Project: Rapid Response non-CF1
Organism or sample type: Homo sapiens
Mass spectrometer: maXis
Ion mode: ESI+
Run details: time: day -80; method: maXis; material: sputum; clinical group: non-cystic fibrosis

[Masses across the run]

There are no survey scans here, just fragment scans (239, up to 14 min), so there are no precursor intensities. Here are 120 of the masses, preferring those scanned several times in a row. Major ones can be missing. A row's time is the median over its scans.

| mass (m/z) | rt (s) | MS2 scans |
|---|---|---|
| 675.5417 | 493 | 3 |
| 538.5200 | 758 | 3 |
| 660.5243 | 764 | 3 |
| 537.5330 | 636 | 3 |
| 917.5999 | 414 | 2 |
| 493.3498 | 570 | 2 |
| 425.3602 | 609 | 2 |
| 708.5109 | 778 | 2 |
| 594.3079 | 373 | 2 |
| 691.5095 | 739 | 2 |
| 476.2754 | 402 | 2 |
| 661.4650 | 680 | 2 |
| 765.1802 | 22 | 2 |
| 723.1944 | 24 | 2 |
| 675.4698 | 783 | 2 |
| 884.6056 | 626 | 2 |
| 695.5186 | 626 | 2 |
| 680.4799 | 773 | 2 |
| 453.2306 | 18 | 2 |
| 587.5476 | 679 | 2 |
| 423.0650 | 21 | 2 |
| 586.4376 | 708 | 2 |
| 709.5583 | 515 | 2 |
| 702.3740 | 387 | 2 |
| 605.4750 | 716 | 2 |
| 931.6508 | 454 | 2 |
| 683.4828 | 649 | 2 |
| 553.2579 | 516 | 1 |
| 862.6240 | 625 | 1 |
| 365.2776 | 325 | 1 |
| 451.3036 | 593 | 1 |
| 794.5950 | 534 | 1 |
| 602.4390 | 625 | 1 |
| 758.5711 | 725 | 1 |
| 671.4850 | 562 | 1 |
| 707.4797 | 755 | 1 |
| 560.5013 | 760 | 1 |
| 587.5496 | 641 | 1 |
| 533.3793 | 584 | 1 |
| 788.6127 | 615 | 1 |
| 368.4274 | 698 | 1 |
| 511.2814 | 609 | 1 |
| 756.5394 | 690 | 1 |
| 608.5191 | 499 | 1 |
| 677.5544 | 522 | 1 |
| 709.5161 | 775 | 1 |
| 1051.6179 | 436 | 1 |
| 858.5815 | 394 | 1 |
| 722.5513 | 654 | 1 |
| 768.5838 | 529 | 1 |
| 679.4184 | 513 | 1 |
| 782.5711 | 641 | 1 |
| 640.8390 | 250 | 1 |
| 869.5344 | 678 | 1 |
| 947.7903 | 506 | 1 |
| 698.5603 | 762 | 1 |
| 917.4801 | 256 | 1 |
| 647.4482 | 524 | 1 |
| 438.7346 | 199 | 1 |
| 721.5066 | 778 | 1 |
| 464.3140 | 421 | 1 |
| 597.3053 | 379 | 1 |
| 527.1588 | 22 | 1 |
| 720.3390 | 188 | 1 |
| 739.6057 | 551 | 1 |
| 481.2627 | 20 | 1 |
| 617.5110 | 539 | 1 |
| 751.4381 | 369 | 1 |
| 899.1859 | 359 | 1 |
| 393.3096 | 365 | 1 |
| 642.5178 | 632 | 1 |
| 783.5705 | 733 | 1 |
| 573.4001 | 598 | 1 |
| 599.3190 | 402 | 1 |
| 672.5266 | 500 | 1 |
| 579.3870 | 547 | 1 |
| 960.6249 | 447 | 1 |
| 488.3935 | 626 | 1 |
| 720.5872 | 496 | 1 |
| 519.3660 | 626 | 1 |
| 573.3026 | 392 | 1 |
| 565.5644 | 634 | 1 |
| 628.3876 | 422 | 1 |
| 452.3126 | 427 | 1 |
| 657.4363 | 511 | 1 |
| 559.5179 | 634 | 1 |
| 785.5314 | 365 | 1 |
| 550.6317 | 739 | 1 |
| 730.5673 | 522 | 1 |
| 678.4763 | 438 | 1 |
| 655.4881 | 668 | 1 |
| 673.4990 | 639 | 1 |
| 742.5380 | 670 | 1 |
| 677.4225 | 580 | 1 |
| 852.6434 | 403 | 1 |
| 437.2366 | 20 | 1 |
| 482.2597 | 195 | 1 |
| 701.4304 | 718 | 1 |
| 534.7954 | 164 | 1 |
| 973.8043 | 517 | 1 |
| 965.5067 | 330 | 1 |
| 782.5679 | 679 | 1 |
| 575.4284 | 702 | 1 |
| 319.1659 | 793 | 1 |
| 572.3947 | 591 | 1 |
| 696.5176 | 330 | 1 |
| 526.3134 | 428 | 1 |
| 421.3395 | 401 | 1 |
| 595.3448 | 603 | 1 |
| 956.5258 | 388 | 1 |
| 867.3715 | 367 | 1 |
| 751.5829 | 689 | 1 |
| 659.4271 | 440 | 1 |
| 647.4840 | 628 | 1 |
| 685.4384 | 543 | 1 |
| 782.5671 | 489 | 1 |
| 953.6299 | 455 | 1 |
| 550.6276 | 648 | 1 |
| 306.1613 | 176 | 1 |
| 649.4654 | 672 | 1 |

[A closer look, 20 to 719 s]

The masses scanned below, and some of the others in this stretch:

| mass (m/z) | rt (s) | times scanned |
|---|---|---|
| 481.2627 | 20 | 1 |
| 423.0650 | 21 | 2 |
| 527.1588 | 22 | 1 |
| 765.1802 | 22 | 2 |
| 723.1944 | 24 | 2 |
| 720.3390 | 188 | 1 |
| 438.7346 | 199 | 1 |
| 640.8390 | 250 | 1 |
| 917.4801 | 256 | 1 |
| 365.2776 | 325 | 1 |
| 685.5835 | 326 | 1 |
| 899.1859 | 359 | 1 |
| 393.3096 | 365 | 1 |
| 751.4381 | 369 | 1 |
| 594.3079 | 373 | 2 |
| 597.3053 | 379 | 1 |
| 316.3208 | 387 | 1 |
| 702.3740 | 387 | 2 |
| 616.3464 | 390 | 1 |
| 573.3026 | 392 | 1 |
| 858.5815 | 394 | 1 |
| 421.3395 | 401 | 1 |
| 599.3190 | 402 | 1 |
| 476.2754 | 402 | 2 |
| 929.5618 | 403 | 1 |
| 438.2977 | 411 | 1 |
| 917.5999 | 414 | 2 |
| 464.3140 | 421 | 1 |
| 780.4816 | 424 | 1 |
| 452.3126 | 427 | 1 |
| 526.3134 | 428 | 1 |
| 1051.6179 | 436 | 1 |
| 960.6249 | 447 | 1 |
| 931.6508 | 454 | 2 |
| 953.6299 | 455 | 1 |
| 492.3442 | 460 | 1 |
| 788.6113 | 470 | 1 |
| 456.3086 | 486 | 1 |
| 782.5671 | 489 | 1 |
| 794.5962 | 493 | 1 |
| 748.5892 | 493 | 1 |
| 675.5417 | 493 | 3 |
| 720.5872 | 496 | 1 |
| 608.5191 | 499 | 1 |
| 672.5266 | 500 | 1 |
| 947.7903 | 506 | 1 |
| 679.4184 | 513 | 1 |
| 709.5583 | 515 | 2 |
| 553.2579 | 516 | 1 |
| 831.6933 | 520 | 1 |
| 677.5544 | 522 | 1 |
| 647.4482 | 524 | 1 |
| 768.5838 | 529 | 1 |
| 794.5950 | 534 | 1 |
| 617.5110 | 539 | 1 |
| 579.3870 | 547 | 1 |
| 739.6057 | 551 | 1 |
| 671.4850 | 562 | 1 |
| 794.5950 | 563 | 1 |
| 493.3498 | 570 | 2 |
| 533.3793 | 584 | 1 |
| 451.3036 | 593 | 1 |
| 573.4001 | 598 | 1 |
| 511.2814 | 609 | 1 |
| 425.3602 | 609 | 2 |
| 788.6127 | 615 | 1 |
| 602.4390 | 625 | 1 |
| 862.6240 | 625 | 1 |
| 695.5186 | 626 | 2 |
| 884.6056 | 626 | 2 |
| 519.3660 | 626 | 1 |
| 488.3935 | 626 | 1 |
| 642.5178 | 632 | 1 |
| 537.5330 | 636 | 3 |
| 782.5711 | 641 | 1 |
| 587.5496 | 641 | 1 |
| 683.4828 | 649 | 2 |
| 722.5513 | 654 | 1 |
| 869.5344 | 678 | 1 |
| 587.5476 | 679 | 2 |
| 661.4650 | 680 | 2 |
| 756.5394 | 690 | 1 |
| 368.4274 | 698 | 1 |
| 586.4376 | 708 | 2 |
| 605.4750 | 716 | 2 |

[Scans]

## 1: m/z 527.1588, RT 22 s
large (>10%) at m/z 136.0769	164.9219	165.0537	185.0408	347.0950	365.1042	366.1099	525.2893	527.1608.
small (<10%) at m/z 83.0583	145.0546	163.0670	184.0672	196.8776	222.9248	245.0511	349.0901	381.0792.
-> Ion C18H32NaO16+, likely [M+Na]+ of C18H32O16; structure open. (p = 0.78).
Peak assignments: 165.0537 C9H9O3+; 185.0408 C6H10NaO5+; 245.0511 C6H13O10+; 347.0950 C12H20NaO10+ loss of C6H12O6; 365.1042 C12H22NaO11+ loss of C6H10O5; 527.1608 C18H32NaO16+ precursor

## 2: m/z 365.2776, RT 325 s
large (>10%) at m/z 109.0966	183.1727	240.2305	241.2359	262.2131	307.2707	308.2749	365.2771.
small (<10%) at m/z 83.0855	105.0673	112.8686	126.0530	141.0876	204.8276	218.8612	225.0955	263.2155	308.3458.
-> [M+Na]+ of C19H38N2O3: Lauramidopropyl betaine, CCCCCCCCCCCC(=O)NCCC[N+](C)(C)CC(=O)[O-], or an isomer much like it. (p = 0.92).
Peak assignments: 83.0855 C6H11+; 126.0530 C4H9NNaO2+; 141.0876 C6H14NaO2+; 240.2305 C15H30NO+ loss of C4H8NNaO2; 262.2131 C15H29NNaO+ loss of C4H9NO2; 307.2707 C17H36N2NaO+ loss of C2H2O2; 365.2771 C19H38N2NaO3+ precursor

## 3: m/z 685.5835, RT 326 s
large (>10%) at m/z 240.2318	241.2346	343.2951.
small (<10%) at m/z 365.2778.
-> Comes out with scan 2, and the two masses fit one molecule, C19H38N2O3, as [M+Na]+ there and [2M+H]+ here. That would make the ion C38H77N4O6+.
Peak assignments: 240.2318 C15H30NO+; 343.2951 C19H39N2O3+; 365.2778 C21H37N2O3+

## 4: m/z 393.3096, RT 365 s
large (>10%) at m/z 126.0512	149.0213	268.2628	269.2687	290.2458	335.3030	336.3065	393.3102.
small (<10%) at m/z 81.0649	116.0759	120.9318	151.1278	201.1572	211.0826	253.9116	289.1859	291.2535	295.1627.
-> Tentative composition C21H42N2NaO3+. (p = 0.51).
Peak assignments: 268.2628 C17H34NO+ loss of C4H8NNaO2; 335.3030 C19H40N2NaO+ loss of C2H2O2; 393.3102 C21H42N2NaO3+ precursor
Possible structures for C21H42N2O3 [M+Na]+ (probability): Myristamidopropyl betaine, CCCCCCCCCCCCCC(=O)NCCC[N+](C)(C)CC(=O)[O-] 47%; something else 53%

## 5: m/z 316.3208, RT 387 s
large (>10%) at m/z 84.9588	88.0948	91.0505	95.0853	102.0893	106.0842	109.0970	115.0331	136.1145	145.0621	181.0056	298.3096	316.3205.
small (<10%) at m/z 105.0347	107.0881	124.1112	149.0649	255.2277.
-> Tentative composition C19H42NO2+. This spectrum alone may not be enough to confirm it. Much of the strong signal is not assigned to this ion.

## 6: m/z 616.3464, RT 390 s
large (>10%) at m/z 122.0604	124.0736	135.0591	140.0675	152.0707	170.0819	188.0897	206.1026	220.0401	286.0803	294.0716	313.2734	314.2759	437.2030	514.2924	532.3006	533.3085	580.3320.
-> Tentative composition C27H55NO12P+. (p = 0.59).
Peak assignments: 122.0604 C7H8NO+; 152.0707 C8H10NO2+; 170.0819 C8H12NO3+; 206.1026 C8H16NO5+; 294.0716 C10H17NO7P+; 313.2734 C19H37O3+; 514.2924 C26H45NO7P+; 532.3006 C26H47NO8P+; 533.3085 C23H50O11P+ loss of C4H5NO
Possible structures for C27H54NO12P [M+H]+ (probability): CCCCCCCCCCCCCCCC(=O)OCC(O)COP(=O)(O)OCCNCC1(O)OCC(O)C(O)C1O 15%; CCCCCCCCCCCCCCCC(=O)OC(CO)COP(=O)(O)OCCNCC1(O)OCC(O)C(O)C1O 12%; something else 73%

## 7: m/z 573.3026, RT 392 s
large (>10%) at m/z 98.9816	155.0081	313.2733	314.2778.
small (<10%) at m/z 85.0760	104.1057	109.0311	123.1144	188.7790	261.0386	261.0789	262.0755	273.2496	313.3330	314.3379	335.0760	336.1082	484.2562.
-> Probably LPI 16:0, C25H49O12P, as [M+H]+. A better scan would help confirm this. (p = 0.80).
Peak assignments: 261.0386 C13H9O6+; 313.2733 C19H37O3+

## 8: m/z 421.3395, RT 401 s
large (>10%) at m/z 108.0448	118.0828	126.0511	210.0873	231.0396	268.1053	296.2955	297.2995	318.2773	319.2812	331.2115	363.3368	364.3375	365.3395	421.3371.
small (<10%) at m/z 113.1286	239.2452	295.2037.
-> Ion C23H46N2NaO3+, likely [M+Na]+ of C23H46N2O3; structure open. Another ion of the same compound would help confirm this. (p = 0.79).
Peak assignments: 108.0448 C6H6NO+; 296.2955 C19H38NO+ loss of C4H8NNaO2; 363.3368 C23H43N2O+; 421.3371 C23H46N2NaO3+ precursor

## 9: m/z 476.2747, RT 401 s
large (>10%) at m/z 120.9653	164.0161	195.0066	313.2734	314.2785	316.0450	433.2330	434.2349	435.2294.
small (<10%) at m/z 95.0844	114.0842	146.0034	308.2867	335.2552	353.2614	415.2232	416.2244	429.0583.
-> A weak lead: LPE 16:0, C21H44NO7P, [M+Na]+. (p = 0.63).
Peak assignments: 95.0844 C7H11+; 313.2734 C19H37O3+ loss of C2H7NNaO4P; 335.2552 C19H36NaO3+ loss of C2H8NO4P; 415.2232 C19H37NaO6P+ loss of C2H7NO; 433.2330 C19H39NaO7P+ loss of C2H5N

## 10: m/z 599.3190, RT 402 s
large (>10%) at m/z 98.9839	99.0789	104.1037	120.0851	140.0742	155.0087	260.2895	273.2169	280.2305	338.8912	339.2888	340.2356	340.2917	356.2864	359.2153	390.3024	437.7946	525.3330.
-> Tentative composition C27H52O12P+. A better scan would help confirm this.

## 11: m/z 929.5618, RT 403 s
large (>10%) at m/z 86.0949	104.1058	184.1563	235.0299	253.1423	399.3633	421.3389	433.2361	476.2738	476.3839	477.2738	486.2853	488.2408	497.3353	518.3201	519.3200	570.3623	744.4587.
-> Elutes with scan 9, and the two masses fit one molecule, C21H44NO7P, as [M+Na]+ there and [2M+Na]+ here. So this ion is probably C42H88N2NaO14P2+.
Peak assignments: 399.3633 C28H47O+; 421.3389 C23H46N2NaO3+; 518.3201 C24H50NNaO7P+

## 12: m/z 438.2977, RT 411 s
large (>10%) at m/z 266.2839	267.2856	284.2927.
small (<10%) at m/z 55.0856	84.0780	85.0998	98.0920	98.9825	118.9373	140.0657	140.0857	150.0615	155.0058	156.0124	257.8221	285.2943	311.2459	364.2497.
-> A weak lead: LPE O-16:1, C21H44NO6P, [M+H]+. (p = 0.58).
Peak assignments: 266.2839 C18H36N+ loss of C3H9O6P; 284.2927 C18H38NO+ loss of C3H7O5P

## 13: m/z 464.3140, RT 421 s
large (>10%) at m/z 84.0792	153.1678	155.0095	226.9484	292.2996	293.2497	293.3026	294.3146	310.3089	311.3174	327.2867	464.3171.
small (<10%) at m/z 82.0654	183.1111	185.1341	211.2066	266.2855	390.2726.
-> Composition C23H47NO6P+; not identified further. (p = 0.97).
Peak assignments: 82.0654 C5H8N+; 155.0095 C3H8O5P+; 211.2066 C14H27O+; 292.2996 C20H38N+ loss of C3H9O6P; 294.3146 C20H40N+ loss of C3H7O6P; 310.3089 C20H40NO+ loss of C3H7O5P; 464.3171 C23H47NO6P+ precursor

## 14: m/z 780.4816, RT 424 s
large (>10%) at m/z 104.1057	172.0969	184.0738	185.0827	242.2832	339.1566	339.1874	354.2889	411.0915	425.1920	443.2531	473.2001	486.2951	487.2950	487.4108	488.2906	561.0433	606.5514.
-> Tentative composition C42H71NO10P+. (p = 0.58).
Peak assignments: 172.0969 C8H14NO3+; 184.0738 C5H15NO4P+; 185.0827 C12H11NO+•; 242.2832 C16H36N+; 425.1920 C18H34O9P+; 443.2531 C23H40O6P+; 487.2950 C29H44O4P+; 488.2906 C28H43NO4P+

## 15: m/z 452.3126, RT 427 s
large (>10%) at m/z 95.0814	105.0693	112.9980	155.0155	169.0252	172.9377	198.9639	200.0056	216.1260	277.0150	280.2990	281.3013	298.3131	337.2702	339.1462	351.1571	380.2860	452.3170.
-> Tentative composition C22H47NO6P+.

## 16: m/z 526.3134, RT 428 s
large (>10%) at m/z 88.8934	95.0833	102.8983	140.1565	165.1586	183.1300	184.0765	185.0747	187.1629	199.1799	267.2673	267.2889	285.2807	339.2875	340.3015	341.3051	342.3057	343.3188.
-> A weak lead: LPS 18:0, C24H48NO9P, [M+H]+.

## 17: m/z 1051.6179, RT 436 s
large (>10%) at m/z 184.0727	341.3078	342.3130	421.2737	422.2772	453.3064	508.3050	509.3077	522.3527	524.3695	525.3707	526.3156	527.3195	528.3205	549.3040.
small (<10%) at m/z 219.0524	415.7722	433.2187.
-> Tentative composition C48H97N2O18P2+. Another ion of the same compound would help confirm this. Much of the strong signal is not assigned to this ion.

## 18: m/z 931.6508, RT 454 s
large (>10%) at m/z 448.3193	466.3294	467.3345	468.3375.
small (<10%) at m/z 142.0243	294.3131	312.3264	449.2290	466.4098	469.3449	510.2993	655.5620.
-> Tentative composition C46H97N2O12P2+. (p = 0.80).
Peak assignments: 312.3264 C20H42NO+

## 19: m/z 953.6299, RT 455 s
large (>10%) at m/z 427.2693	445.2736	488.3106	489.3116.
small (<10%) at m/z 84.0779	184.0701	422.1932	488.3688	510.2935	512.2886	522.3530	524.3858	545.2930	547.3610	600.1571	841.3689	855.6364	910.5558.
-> Tentative composition C46H96N2NaO12P2+. Another ion of the same compound would help confirm this. (p = 0.78)

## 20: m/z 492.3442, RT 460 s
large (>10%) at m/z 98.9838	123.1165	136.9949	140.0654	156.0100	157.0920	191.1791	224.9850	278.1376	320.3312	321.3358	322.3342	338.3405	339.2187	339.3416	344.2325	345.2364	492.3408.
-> Tentative composition C25H51NO6P+. A better scan would help confirm this.

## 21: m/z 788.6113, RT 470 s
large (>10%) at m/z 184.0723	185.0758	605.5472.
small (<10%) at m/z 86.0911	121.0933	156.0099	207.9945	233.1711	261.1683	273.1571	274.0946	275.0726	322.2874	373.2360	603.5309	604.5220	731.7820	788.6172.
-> Ion C44H87NO8P+, likely [M+H]+ of C44H86NO8P; structure open. (p = 0.75).
Peak assignments: 184.0723 C5H15NO4P+; 261.1683 C13H25O5+; 603.5309 C39H71O4+; 605.5472 C39H73O4+ loss of C5H14NO4P; 788.6172 C44H87NO8P+ precursor

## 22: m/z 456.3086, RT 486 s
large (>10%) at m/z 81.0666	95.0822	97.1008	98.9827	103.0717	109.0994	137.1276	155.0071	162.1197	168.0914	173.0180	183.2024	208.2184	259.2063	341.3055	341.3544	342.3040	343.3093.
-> Tentative composition C21H47NO7P+.

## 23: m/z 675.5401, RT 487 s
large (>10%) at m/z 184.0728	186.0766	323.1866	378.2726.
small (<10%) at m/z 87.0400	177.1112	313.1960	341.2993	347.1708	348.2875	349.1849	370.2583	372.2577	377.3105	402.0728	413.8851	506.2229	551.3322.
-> Ion C37H76N2O6P+, likely [M+H]+ of C37H75N2O6P; structure open. (p = 0.75).
Peak assignments: 184.0728 C5H15NO4P+; 347.1708 C15H28N2O5P+; 348.2875 C22H38NO2+

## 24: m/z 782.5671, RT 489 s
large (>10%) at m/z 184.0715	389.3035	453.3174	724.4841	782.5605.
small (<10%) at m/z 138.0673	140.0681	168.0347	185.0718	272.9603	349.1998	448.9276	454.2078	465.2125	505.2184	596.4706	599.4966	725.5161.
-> Tentative composition C44H81NO8P+.

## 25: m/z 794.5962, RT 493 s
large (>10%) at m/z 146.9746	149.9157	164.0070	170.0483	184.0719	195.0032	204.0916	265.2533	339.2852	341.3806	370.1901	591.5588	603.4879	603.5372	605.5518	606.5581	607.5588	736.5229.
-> Tentative composition C42H85NO10P+. A better scan would help confirm this. (p = 0.72).
Peak assignments: 265.2533 C18H33O+; 603.5372 C39H71O4+; 605.5518 C39H73O4+; 606.5581 C35H77NO4P+ loss of C7H8O6

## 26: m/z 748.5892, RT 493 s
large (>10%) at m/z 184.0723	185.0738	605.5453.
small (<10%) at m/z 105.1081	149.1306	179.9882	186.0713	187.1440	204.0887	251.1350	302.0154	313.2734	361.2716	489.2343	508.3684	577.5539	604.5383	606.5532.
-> Probably PC 33:0, C41H82NO8P, as [M+H]+. (p = 0.75).
Peak assignments: 184.0723 C5H15NO4P+; 313.2734 C19H37O3+; 361.2716 C23H37O3+; 577.5539 C38H73O3+ loss of C3H10NO5P; 604.5383 C35H75NO4P+ loss of C6H8O4

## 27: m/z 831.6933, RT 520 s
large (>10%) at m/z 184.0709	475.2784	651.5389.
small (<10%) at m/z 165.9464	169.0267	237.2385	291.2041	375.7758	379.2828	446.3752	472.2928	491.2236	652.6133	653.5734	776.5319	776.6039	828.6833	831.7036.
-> Tentative composition C47H96N2O7P+.

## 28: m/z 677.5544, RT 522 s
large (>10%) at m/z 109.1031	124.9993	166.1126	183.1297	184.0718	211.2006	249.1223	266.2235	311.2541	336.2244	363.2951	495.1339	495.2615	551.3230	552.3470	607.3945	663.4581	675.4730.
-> Tentative composition C37H78N2O6P+.

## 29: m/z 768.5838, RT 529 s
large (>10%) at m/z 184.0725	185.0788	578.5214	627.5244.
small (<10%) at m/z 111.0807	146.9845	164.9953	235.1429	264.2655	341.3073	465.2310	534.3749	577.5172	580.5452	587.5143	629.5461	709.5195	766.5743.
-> Probably PC O-36:4, C44H82NO7P, as [M+H]+. (p = 0.75).
Peak assignments: 111.0807 C7H11O+; 146.9845 C4H4O4P+; 164.9953 C4H6O5P+; 184.0725 C5H15NO4P+; 577.5172 C37H69O4+ loss of C7H14NO3P; 580.5452 C40H70NO+; 629.5461 C41H73O4+ loss of C3H10NO3P; 709.5195 C41H74O7P+ loss of C3H9N

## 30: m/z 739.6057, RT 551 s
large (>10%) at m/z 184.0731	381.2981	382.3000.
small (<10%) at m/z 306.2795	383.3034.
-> Composition C42H84NaO8+; not identified further. (p = 0.96)

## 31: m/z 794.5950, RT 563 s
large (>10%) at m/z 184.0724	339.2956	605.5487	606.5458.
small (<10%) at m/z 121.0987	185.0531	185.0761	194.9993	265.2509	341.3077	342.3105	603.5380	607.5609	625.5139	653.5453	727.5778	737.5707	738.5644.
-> Tentative composition C42H85NO10P+. A better scan would help confirm this. (p = 0.63).
Peak assignments: 184.0724 C5H15NO4P+; 265.2509 C18H33O+; 605.5487 C39H73O4+; 606.5458 C38H72NO4+; 625.5139 C34H74O7P+ loss of C8H11NO3; 653.5453 C36H78O7P+ loss of C6H7NO3; 737.5707 C40H82O9P+ loss of C2H3NO; 738.5644 C39H81NO9P+ loss of C3H4O

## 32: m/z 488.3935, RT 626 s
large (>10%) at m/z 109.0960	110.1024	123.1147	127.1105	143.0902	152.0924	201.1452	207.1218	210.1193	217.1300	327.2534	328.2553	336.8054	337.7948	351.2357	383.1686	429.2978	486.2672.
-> Tentative composition C27H54NO6+.

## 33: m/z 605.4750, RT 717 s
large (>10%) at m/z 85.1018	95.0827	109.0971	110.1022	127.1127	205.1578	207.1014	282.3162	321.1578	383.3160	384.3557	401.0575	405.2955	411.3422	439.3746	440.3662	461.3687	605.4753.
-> Tentative composition C35H66NaO6+.

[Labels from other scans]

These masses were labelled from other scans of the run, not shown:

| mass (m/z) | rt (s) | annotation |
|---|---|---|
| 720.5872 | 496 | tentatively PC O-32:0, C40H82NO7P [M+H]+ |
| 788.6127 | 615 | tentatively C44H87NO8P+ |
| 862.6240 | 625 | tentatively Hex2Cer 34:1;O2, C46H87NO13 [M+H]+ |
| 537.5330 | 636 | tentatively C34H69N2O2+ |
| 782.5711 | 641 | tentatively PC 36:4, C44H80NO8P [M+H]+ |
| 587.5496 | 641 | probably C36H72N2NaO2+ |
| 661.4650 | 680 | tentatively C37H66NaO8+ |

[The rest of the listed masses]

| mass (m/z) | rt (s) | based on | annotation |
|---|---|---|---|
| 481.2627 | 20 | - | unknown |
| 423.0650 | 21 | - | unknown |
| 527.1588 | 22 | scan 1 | probably C18H32O16 [M+Na]+ |
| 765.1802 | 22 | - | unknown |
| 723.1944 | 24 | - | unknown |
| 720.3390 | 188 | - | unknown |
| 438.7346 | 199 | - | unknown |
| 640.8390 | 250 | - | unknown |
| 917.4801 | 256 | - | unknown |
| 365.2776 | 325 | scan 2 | Lauramidopropyl betaine or an isomer, C19H38N2O3 [M+Na]+, usually a lab contaminant |
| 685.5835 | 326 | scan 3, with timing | probably [2M+H]+ of the molecule that gives 365.2776 (Lauramidopropyl betaine or an isomer), usually a lab contaminant |
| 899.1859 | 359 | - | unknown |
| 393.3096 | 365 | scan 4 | tentatively C21H42N2NaO3+ |
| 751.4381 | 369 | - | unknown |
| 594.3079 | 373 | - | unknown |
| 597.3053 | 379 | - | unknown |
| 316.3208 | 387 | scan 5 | tentatively C19H42NO2+ (the spectrum may be mixed) |
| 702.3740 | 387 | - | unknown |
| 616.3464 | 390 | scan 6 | tentatively C27H55NO12P+ |
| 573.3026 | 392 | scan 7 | likely LPI 16:0, C25H49O12P [M+H]+ |
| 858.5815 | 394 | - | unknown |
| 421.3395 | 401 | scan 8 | probably C23H46N2O3 [M+Na]+ |
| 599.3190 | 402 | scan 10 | tentatively C27H52O12P+ |
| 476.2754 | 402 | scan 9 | tentatively LPE 16:0, C21H44NO7P [M+Na]+ |
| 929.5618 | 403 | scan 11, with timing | probably [2M+Na]+ of the molecule that gives 476.2754 (tentatively LPE 16:0) |
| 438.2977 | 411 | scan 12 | tentatively LPE O-16:1, C21H44NO6P [M+H]+ |
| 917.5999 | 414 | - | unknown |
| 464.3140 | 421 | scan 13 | C23H47NO6P+ |
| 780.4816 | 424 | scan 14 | tentatively C42H71NO10P+ |
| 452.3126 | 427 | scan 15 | tentatively C22H47NO6P+ |
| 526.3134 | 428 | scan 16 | tentatively LPS 18:0, C24H48NO9P [M+H]+ |
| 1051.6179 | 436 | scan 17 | tentatively C48H97N2O18P2+ (the spectrum may be mixed) |
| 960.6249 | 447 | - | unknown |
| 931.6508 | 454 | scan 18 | tentatively C46H97N2O12P2+ |
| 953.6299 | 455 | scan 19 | tentatively C46H96N2NaO12P2+ |
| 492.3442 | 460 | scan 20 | tentatively C25H51NO6P+ |
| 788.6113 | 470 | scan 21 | probably C44H86NO8P [M+H]+ |
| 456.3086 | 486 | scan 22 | tentatively C21H47NO7P+ |
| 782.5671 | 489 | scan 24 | tentatively C44H81NO8P+ |
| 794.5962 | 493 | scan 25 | tentatively C42H85NO10P+ |
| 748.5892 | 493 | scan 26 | likely PC 33:0, C41H82NO8P [M+H]+ |
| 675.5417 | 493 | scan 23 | probably C37H75N2O6P [M+H]+ |
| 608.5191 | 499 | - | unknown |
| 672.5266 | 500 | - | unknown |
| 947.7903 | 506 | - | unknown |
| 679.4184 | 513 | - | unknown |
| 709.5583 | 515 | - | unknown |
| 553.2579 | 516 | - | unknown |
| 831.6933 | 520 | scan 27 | tentatively C47H96N2O7P+ |
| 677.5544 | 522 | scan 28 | tentatively C37H78N2O6P+ |
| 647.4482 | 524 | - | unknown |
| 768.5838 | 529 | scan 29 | likely PC O-36:4, C44H82NO7P [M+H]+ |
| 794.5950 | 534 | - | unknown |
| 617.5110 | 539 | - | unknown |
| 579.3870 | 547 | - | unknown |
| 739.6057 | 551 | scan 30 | C42H84NaO8+ |
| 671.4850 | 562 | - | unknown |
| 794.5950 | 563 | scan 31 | tentatively C42H85NO10P+ |
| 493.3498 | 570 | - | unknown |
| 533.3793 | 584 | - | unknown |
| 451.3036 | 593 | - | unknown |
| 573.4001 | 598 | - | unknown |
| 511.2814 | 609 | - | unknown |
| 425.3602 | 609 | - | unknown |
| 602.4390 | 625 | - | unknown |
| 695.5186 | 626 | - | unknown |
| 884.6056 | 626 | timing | probably [M+Na]+ of the molecule that gives 862.6240 (tentatively Hex2Cer 34:1;O2) |
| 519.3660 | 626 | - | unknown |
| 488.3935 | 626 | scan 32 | tentatively C27H54NO6+ |
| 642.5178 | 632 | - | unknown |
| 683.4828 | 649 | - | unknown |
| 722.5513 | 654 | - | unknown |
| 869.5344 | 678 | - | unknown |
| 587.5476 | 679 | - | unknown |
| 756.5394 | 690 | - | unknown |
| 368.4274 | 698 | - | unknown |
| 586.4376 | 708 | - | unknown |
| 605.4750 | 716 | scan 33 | tentatively C35H66NaO6+ |

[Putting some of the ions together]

- At 325 s, 2 masses probably come from one molecule, Lauramidopropyl betaine or an isomer (C19H38N2O3), usually a lab contaminant: 365.2776 [M+Na]+ and 685.5835 [2M+H]+.
- At 402 s, 2 masses probably come from one molecule, tentatively LPE 16:0 (C21H44NO7P): 476.2754 [M+Na]+ and 929.5618 [2M+Na]+.
- At 625 s, 2 masses probably come from one molecule, tentatively Hex2Cer 34:1;O2 (C46H87NO13): 862.6240 [M+H]+ and 884.6056 [M+Na]+.